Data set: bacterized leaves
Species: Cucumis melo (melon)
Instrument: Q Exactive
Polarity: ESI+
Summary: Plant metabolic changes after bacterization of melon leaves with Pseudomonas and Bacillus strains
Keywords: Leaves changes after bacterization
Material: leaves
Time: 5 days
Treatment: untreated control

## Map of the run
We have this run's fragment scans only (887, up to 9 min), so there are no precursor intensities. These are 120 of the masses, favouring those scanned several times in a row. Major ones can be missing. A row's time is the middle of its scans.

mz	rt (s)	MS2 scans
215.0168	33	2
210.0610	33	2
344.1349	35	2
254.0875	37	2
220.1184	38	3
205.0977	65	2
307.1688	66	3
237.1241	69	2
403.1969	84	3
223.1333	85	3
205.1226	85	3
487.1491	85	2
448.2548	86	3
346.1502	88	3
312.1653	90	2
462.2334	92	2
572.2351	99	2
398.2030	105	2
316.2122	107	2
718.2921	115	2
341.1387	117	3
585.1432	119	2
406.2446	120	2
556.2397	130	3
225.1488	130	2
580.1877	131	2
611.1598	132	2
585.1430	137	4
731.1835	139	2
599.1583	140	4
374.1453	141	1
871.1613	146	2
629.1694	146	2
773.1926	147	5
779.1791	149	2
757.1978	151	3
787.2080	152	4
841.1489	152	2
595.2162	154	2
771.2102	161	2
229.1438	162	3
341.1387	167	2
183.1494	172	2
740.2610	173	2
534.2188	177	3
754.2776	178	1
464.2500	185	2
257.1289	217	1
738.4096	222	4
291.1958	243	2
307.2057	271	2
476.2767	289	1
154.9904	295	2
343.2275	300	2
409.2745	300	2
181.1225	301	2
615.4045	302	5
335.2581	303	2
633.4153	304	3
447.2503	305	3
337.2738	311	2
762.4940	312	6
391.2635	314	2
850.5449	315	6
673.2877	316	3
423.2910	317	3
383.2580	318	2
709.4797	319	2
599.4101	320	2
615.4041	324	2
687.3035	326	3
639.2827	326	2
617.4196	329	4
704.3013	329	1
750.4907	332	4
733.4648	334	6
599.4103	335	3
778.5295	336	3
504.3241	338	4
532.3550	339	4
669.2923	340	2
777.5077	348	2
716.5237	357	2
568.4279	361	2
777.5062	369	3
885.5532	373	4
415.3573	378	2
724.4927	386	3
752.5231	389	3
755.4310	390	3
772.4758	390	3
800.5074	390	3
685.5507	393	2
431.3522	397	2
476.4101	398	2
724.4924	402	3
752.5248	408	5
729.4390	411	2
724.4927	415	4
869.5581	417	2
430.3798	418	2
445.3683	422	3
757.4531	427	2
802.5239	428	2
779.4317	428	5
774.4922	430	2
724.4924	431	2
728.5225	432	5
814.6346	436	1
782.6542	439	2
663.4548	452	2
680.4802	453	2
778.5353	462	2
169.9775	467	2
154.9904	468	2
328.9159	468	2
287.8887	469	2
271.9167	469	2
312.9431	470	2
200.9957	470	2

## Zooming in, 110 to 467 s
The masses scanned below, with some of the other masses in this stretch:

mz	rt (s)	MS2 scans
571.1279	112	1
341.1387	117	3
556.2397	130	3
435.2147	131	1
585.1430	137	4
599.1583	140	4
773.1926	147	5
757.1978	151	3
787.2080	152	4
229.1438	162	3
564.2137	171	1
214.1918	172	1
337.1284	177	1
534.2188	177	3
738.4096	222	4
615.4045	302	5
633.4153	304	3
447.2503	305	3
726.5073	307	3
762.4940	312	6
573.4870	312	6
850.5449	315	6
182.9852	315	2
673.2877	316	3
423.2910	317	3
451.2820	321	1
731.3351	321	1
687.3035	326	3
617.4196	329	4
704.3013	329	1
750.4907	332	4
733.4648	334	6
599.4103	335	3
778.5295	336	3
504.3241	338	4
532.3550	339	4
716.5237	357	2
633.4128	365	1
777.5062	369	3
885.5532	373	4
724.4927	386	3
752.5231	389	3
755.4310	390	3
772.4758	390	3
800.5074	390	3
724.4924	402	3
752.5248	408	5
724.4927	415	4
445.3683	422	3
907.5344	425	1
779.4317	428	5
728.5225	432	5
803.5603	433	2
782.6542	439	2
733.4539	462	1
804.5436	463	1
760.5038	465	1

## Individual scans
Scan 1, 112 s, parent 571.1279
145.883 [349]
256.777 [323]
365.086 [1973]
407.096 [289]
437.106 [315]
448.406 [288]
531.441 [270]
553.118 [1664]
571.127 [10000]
Tentative formulas, best first: C28H27O11S+ 0.68; C19H32KO17+ 0.13. Top candidate: [M+H]+ of C28H26O11S. If C28H27O11S+: fragments: 553.118 C28H25O10S+, 437.106 C24H21O6S+. Mass differences fit H2O to 553.118.

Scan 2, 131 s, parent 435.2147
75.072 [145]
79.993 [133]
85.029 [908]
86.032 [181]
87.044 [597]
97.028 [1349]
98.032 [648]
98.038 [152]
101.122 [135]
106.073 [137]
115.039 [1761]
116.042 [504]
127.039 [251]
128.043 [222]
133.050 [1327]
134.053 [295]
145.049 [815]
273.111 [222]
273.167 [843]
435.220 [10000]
Tentative formulas, best first: C25H32NaO5+ 0.54. Top candidate: [M+Na]+ of C25H32O5. If C25H32NaO5+: assigned ions: 273.111 C16H17O4+, 145.049 C6H9O4+, 133.050 C5H9O4+, 127.039 C6H7O3+, 115.039 C5H7O3+, 97.028 C5H5O2+, 87.044 C4H7O2+, 85.029 C4H5O2+.

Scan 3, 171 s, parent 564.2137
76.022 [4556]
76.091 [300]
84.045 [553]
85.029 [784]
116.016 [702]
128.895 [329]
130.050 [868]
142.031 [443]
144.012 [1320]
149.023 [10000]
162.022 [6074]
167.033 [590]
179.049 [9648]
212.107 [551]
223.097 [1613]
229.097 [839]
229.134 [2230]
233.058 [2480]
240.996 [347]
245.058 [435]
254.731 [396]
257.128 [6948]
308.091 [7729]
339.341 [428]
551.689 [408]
Small ions: 130.050 C5H8NO3+, 85.029 C4H5O2+, 84.045 C4H6NO+.

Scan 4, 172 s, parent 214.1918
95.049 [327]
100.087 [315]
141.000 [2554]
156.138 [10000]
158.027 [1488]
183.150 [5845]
Ion formula probably C11H24N3O+. Confidence 0.72.
Fragment ions:
183.150 C10H19N2O+ (CH5N lost)
156.138 C9H18NO+ (C2H6N2 lost)

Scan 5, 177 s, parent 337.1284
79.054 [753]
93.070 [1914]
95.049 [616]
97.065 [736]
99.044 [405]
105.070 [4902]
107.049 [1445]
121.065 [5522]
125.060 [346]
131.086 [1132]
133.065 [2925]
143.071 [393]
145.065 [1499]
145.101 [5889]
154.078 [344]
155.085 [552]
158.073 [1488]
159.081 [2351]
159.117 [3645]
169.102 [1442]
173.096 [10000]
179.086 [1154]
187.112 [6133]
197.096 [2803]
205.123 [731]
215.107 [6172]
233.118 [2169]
C17H21O7+; most likely C17H20O7 as [M+H]+. No structure assigned. Confidence 0.81.
Fragment ions:
233.118 C14H17O3+ (C3H4O4 lost)
215.107 C14H15O2+ (C3H6O5 lost)
205.123 C13H17O2+ (C4H4O5 lost)
197.096 C14H13O+ (C3H8O6 lost)
187.112 C13H15O+ (C4H6O6 lost)
179.086 C14H11+
173.096 C12H13O+ (C5H8O6 lost)
169.102 C13H13+ (C4H8O7 lost)
159.117 C12H15+ (C5H6O7 lost)
159.081 C11H11O+ (C6H10O6 lost)
158.073 C11H10O+•
155.085 C12H11+ (C5H10O7 lost)
145.101 C11H13+ (C6H8O7 lost)
145.065 C10H9O+ (C7H12O6 lost)
133.065 C9H9O+
131.086 C10H11+
121.065 C8H9O+
107.049 C7H7O+
105.070 C8H9+
99.044 C5H7O2+
97.065 C6H9O+
95.049 C6H7O+
93.070 C7H9+
79.054 C6H7+

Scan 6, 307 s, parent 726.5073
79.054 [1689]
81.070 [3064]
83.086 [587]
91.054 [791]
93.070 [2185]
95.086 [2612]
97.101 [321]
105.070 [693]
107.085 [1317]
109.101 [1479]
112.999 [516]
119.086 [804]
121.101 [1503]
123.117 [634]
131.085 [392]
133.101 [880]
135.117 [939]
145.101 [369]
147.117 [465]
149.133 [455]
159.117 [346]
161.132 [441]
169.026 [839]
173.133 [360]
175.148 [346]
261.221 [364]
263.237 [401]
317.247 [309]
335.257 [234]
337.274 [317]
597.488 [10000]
Tentatively CCC=CCC=CCC=CCCCCCCCC(=O)OC(COC(=O)CCCCCCCC=CCC=CCCCCC)COP(=O)(O)OC or a related isomer (C40H69O8P, [M+NH4]+). Confidence 0.66. Class: Glycerophospholipids.
Fragment ions:
263.237 C18H31O+
169.026 C4H10O5P+
161.132 C12H17+
149.133 C11H17+
147.117 C11H15+
135.117 C10H15+
133.101 C10H13+
123.117 C9H15+
121.101 C9H13+
119.086 C9H11+
112.999 CH6O4P+
109.101 C8H13+
107.085 C8H11+
105.070 C8H9+
95.086 C7H11+
93.070 C7H9+
91.054 C7H7+
83.086 C6H11+
81.070 C6H9+
79.054 C6H7+

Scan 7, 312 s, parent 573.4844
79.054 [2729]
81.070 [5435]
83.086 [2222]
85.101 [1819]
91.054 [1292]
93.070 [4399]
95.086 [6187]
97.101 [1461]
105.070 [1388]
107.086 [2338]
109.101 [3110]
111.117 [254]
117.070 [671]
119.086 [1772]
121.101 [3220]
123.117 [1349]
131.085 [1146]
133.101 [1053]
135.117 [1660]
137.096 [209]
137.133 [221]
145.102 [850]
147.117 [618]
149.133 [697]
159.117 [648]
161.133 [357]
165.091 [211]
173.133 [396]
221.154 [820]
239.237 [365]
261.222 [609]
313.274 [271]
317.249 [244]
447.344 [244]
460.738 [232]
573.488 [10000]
Small ions: 173.133 C13H17+, 161.133 C12H17+, 159.117 C12H15+, 149.133 C11H17+, 147.117 C11H15+, 145.102 C11H13+, 135.117 C10H15+, 133.101 C10H13+, 131.085 C10H11+, 123.117 C9H15+, 121.101 C9H13+, 119.086 C9H11+, 117.070 C9H9+, 109.101 C8H13+, 107.086 C8H11+, 105.070 C8H9+, 97.101 C7H13+, 95.086 C7H11+, 93.070 C7H9+, 91.054 C7H7+, 85.101 C6H13+, 83.086 C6H11+, 81.070 C6H9+, 79.054 C6H7+. Often a marker: 91.054 (benzyl or tropylium); isomers are possible.

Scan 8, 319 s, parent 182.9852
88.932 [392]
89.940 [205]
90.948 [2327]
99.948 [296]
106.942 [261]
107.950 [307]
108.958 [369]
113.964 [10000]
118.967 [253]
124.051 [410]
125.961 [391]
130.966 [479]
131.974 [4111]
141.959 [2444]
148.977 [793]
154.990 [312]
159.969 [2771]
Likely inorganic or metal-containing ion. Confidence 0.80.

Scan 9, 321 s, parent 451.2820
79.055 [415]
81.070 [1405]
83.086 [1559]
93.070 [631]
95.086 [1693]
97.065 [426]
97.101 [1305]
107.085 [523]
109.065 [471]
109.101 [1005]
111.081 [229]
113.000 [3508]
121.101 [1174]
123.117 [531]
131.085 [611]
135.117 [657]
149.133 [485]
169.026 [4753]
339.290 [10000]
Tentatively CCCCCCCCC=CCCCCCCCC(=O)OCC(O)COP(=O)(O)OC or a related isomer (C22H43O7P, [M+H]+). Confidence 0.62. Class: Glycerophospholipids.
Fragment ions:
339.290 C21H39O3+ (CH5O4P lost)
169.026 C4H10O5P+
149.133 C11H17+
135.117 C10H15+
131.085 C10H11+
123.117 C9H15+
121.101 C9H13+
113.000 CH6O4P+
109.101 C8H13+
109.065 C7H9O+
107.085 C8H11+
97.101 C7H13+
97.065 C6H9O+
95.086 C7H11+
93.070 C7H9+
83.086 C6H11+
81.070 C6H9+
79.055 C6H7+

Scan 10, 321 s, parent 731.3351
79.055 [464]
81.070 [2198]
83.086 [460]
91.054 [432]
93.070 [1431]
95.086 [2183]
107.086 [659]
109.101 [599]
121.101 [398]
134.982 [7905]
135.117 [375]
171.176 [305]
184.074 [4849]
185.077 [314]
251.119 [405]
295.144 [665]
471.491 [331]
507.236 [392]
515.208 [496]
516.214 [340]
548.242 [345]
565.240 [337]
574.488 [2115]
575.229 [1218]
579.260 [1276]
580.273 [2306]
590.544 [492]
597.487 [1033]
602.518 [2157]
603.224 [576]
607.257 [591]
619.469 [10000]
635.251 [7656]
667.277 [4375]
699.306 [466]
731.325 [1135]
Small ions: 109.101 C8H13+, 107.086 C8H11+, 95.086 C7H11+, 93.070 C7H9+, 81.070 C6H9+.

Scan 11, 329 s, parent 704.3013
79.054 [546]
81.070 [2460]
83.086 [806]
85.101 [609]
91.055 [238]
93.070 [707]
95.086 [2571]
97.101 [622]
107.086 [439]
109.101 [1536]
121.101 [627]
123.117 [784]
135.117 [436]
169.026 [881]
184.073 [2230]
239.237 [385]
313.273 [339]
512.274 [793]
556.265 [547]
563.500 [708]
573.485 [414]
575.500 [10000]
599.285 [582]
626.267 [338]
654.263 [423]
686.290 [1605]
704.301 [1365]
Mass differences fit H2O to 686.290. Small ions: 123.117 C9H15+, 121.101 C9H13+, 109.101 C8H13+, 97.101 C7H13+, 95.086 C7H11+, 93.070 C7H9+, 85.101 C6H13+, 83.086 C6H11+, 81.070 C6H9+, 79.054 C6H7+.

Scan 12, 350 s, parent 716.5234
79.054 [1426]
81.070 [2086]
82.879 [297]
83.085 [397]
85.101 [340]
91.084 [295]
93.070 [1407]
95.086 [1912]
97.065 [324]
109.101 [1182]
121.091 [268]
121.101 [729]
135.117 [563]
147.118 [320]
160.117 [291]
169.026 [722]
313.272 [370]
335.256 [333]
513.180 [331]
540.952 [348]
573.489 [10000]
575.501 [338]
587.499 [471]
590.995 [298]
C39H75NO8P+; most likely C39H71O8P as [M+NH4]+. No structure assigned. Confidence 0.97. Class: Glycerophospholipids.
Fragment ions:
573.489 C37H65O4+
169.026 C4H10O5P+
135.117 C10H15+
121.101 C9H13+
109.101 C8H13+
95.086 C7H11+
93.070 C7H9+
81.070 C6H9+
79.054 C6H7+

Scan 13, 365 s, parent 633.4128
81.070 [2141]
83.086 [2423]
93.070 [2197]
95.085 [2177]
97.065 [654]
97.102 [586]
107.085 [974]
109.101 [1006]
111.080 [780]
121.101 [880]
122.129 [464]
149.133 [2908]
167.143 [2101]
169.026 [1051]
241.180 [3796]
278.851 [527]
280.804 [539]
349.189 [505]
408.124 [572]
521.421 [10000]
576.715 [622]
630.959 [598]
Tentatively the lipid PA 30:2;O (C33H61O9P, [M+H]+). Confidence 0.65.
Fragment ions:
521.421 C32H57O5+ (CH5O4P lost)
241.180 C14H25O3+
169.026 C4H10O5P+
167.143 C11H19O+
149.133 C11H17+
121.101 C9H13+
111.080 C7H11O+
109.101 C8H13+
107.085 C8H11+
97.102 C7H13+
97.065 C6H9O+
95.085 C7H11+
93.070 C7H9+
83.086 C6H11+
81.070 C6H9+

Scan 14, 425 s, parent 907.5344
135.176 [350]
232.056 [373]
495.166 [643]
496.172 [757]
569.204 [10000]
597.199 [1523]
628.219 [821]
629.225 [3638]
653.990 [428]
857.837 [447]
Tentatively Pheophytin-b, C=Cc1c(C)c2cc3nc(c4c5[nH]c(cc6nc(cc1[nH]2)C(C=O)=C6CC)c(C)c5C(=O)C4C(=O)OC)C(CCC(=O)OCC=C(C)CCCC(C)CCCC(C)CCCC(C)C)C3C or a related isomer (C55H72N4O6, [M+Na]+). Confidence 0.59. Class: Tetrapyrroles and derivatives. This ion alone may not settle the call.
Fragment ions:
597.199 C35H30N2NaO6+
569.204 C34H30N2NaO5+
496.172 C28H27NNaO6+

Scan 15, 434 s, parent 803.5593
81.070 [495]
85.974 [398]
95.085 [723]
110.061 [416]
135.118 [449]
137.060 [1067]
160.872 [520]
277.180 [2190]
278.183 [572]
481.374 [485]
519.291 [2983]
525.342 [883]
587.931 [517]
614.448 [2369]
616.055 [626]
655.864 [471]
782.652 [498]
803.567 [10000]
Small ions: 135.118 C10H15+, 95.085 C7H11+, 81.070 C6H9+.

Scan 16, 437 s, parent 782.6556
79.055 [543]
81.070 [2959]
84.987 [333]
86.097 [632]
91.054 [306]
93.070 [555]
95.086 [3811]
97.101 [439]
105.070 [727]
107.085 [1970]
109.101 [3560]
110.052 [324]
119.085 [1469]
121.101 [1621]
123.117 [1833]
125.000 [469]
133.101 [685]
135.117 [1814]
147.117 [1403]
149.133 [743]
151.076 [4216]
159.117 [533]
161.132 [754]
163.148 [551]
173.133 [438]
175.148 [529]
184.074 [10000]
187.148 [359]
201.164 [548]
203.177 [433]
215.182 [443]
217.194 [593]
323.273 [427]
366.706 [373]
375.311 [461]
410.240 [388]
Small ions: 163.148 C12H19+, 161.132 C12H17+, 159.117 C12H15+, 149.133 C11H17+, 147.117 C11H15+, 135.117 C10H15+, 133.101 C10H13+, 123.117 C9H15+, 121.101 C9H13+, 119.085 C9H11+, 109.101 C8H13+, 107.085 C8H11+, 105.070 C8H9+, 95.086 C7H11+, 93.070 C7H9+, 86.097 C5H12N+, 81.070 C6H9+, 79.055 C6H7+.

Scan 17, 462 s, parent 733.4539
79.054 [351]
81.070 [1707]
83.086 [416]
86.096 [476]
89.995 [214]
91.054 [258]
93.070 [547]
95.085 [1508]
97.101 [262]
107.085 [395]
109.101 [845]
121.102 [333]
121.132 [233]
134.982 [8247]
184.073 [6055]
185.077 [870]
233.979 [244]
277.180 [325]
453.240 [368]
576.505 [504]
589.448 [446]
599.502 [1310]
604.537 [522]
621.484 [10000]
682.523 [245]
Small ions: 109.101 C8H13+, 95.085 C7H11+, 93.070 C7H9+, 81.070 C6H9+.

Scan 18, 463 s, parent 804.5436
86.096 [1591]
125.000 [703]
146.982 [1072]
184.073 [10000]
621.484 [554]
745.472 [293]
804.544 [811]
Ion formula probably C44H78NNaO8P+. The selected precursor is its M+2 isotope peak. Confidence 0.79.

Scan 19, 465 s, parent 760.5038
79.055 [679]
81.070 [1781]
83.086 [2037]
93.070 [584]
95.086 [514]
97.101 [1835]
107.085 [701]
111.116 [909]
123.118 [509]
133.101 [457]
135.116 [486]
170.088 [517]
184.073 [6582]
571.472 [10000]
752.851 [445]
Small ions: 123.118 C9H15+, 111.116 C8H15+, 107.085 C8H11+, 97.101 C7H13+, 95.086 C7H11+, 93.070 C7H9+, 83.086 C6H11+, 81.070 C6H9+, 79.055 C6H7+.

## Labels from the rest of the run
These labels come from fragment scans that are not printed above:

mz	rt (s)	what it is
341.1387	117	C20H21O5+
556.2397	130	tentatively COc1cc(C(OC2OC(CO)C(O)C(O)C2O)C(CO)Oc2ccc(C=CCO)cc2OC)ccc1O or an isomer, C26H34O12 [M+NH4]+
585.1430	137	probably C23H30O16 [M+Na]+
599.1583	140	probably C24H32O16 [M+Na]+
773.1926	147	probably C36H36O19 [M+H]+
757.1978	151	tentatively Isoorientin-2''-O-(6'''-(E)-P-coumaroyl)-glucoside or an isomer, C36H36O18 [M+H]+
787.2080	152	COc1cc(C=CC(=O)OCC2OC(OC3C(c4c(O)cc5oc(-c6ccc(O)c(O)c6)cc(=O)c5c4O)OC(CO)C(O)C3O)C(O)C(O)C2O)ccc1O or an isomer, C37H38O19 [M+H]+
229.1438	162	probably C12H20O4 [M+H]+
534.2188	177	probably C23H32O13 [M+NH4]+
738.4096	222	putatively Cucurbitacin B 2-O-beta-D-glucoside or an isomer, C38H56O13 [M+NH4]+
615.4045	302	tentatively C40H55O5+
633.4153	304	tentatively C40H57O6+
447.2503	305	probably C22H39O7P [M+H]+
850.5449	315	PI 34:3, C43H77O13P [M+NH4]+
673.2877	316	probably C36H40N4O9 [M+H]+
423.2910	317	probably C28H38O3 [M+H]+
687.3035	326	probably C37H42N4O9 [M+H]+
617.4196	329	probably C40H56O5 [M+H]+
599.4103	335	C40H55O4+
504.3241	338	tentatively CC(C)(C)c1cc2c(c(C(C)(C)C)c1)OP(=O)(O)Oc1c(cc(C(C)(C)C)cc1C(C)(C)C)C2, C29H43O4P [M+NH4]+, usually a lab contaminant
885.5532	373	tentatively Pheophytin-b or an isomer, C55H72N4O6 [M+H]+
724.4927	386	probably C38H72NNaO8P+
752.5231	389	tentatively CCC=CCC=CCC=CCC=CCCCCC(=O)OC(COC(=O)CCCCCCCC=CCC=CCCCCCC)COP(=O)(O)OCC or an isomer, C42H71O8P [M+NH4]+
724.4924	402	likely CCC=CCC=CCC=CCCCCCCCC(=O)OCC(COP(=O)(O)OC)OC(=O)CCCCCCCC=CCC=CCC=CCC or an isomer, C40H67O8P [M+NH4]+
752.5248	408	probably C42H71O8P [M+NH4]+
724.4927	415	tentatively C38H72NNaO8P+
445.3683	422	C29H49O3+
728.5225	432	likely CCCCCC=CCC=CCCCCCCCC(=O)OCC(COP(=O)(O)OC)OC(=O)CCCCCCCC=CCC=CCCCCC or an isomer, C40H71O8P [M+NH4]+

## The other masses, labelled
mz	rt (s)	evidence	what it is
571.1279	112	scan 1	unknown
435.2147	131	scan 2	unknown
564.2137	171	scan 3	unknown
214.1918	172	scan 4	tentatively C11H24N3O+
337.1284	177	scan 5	probably C17H20O7 [M+H]+
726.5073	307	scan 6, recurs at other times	tentatively CCC=CCC=CCC=CCCCCCCCC(=O)OC(COC(=O)CCCCCCCC=CCC=CCCCCC)COP(=O)(O)OC or an isomer, C40H69O8P [M+NH4]+ (perhaps background, or a peak's tail)
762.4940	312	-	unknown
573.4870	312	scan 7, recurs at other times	unknown (perhaps background, or a peak's tail)
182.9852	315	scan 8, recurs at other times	probably an inorganic or metal-containing ion (perhaps background, or a peak's tail)
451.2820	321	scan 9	tentatively CCCCCCCCC=CCCCCCCCC(=O)OCC(O)COP(=O)(O)OC or an isomer, C22H43O7P [M+H]+
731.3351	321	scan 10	unknown
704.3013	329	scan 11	unknown
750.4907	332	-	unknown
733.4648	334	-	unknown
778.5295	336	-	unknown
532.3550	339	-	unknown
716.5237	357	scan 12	probably C39H71O8P [M+NH4]+
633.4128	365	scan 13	tentatively PA 30:2;O, C33H61O9P [M+H]+
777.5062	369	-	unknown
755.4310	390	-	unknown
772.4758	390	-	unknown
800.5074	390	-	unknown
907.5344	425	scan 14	tentatively Pheophytin-b or an isomer, C55H72N4O6 [M+Na]+
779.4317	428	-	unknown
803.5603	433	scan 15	unknown
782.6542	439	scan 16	unknown
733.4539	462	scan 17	unknown
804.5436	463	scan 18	perhaps an isotope peak of C44H78NNaO8P+
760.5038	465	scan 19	unknown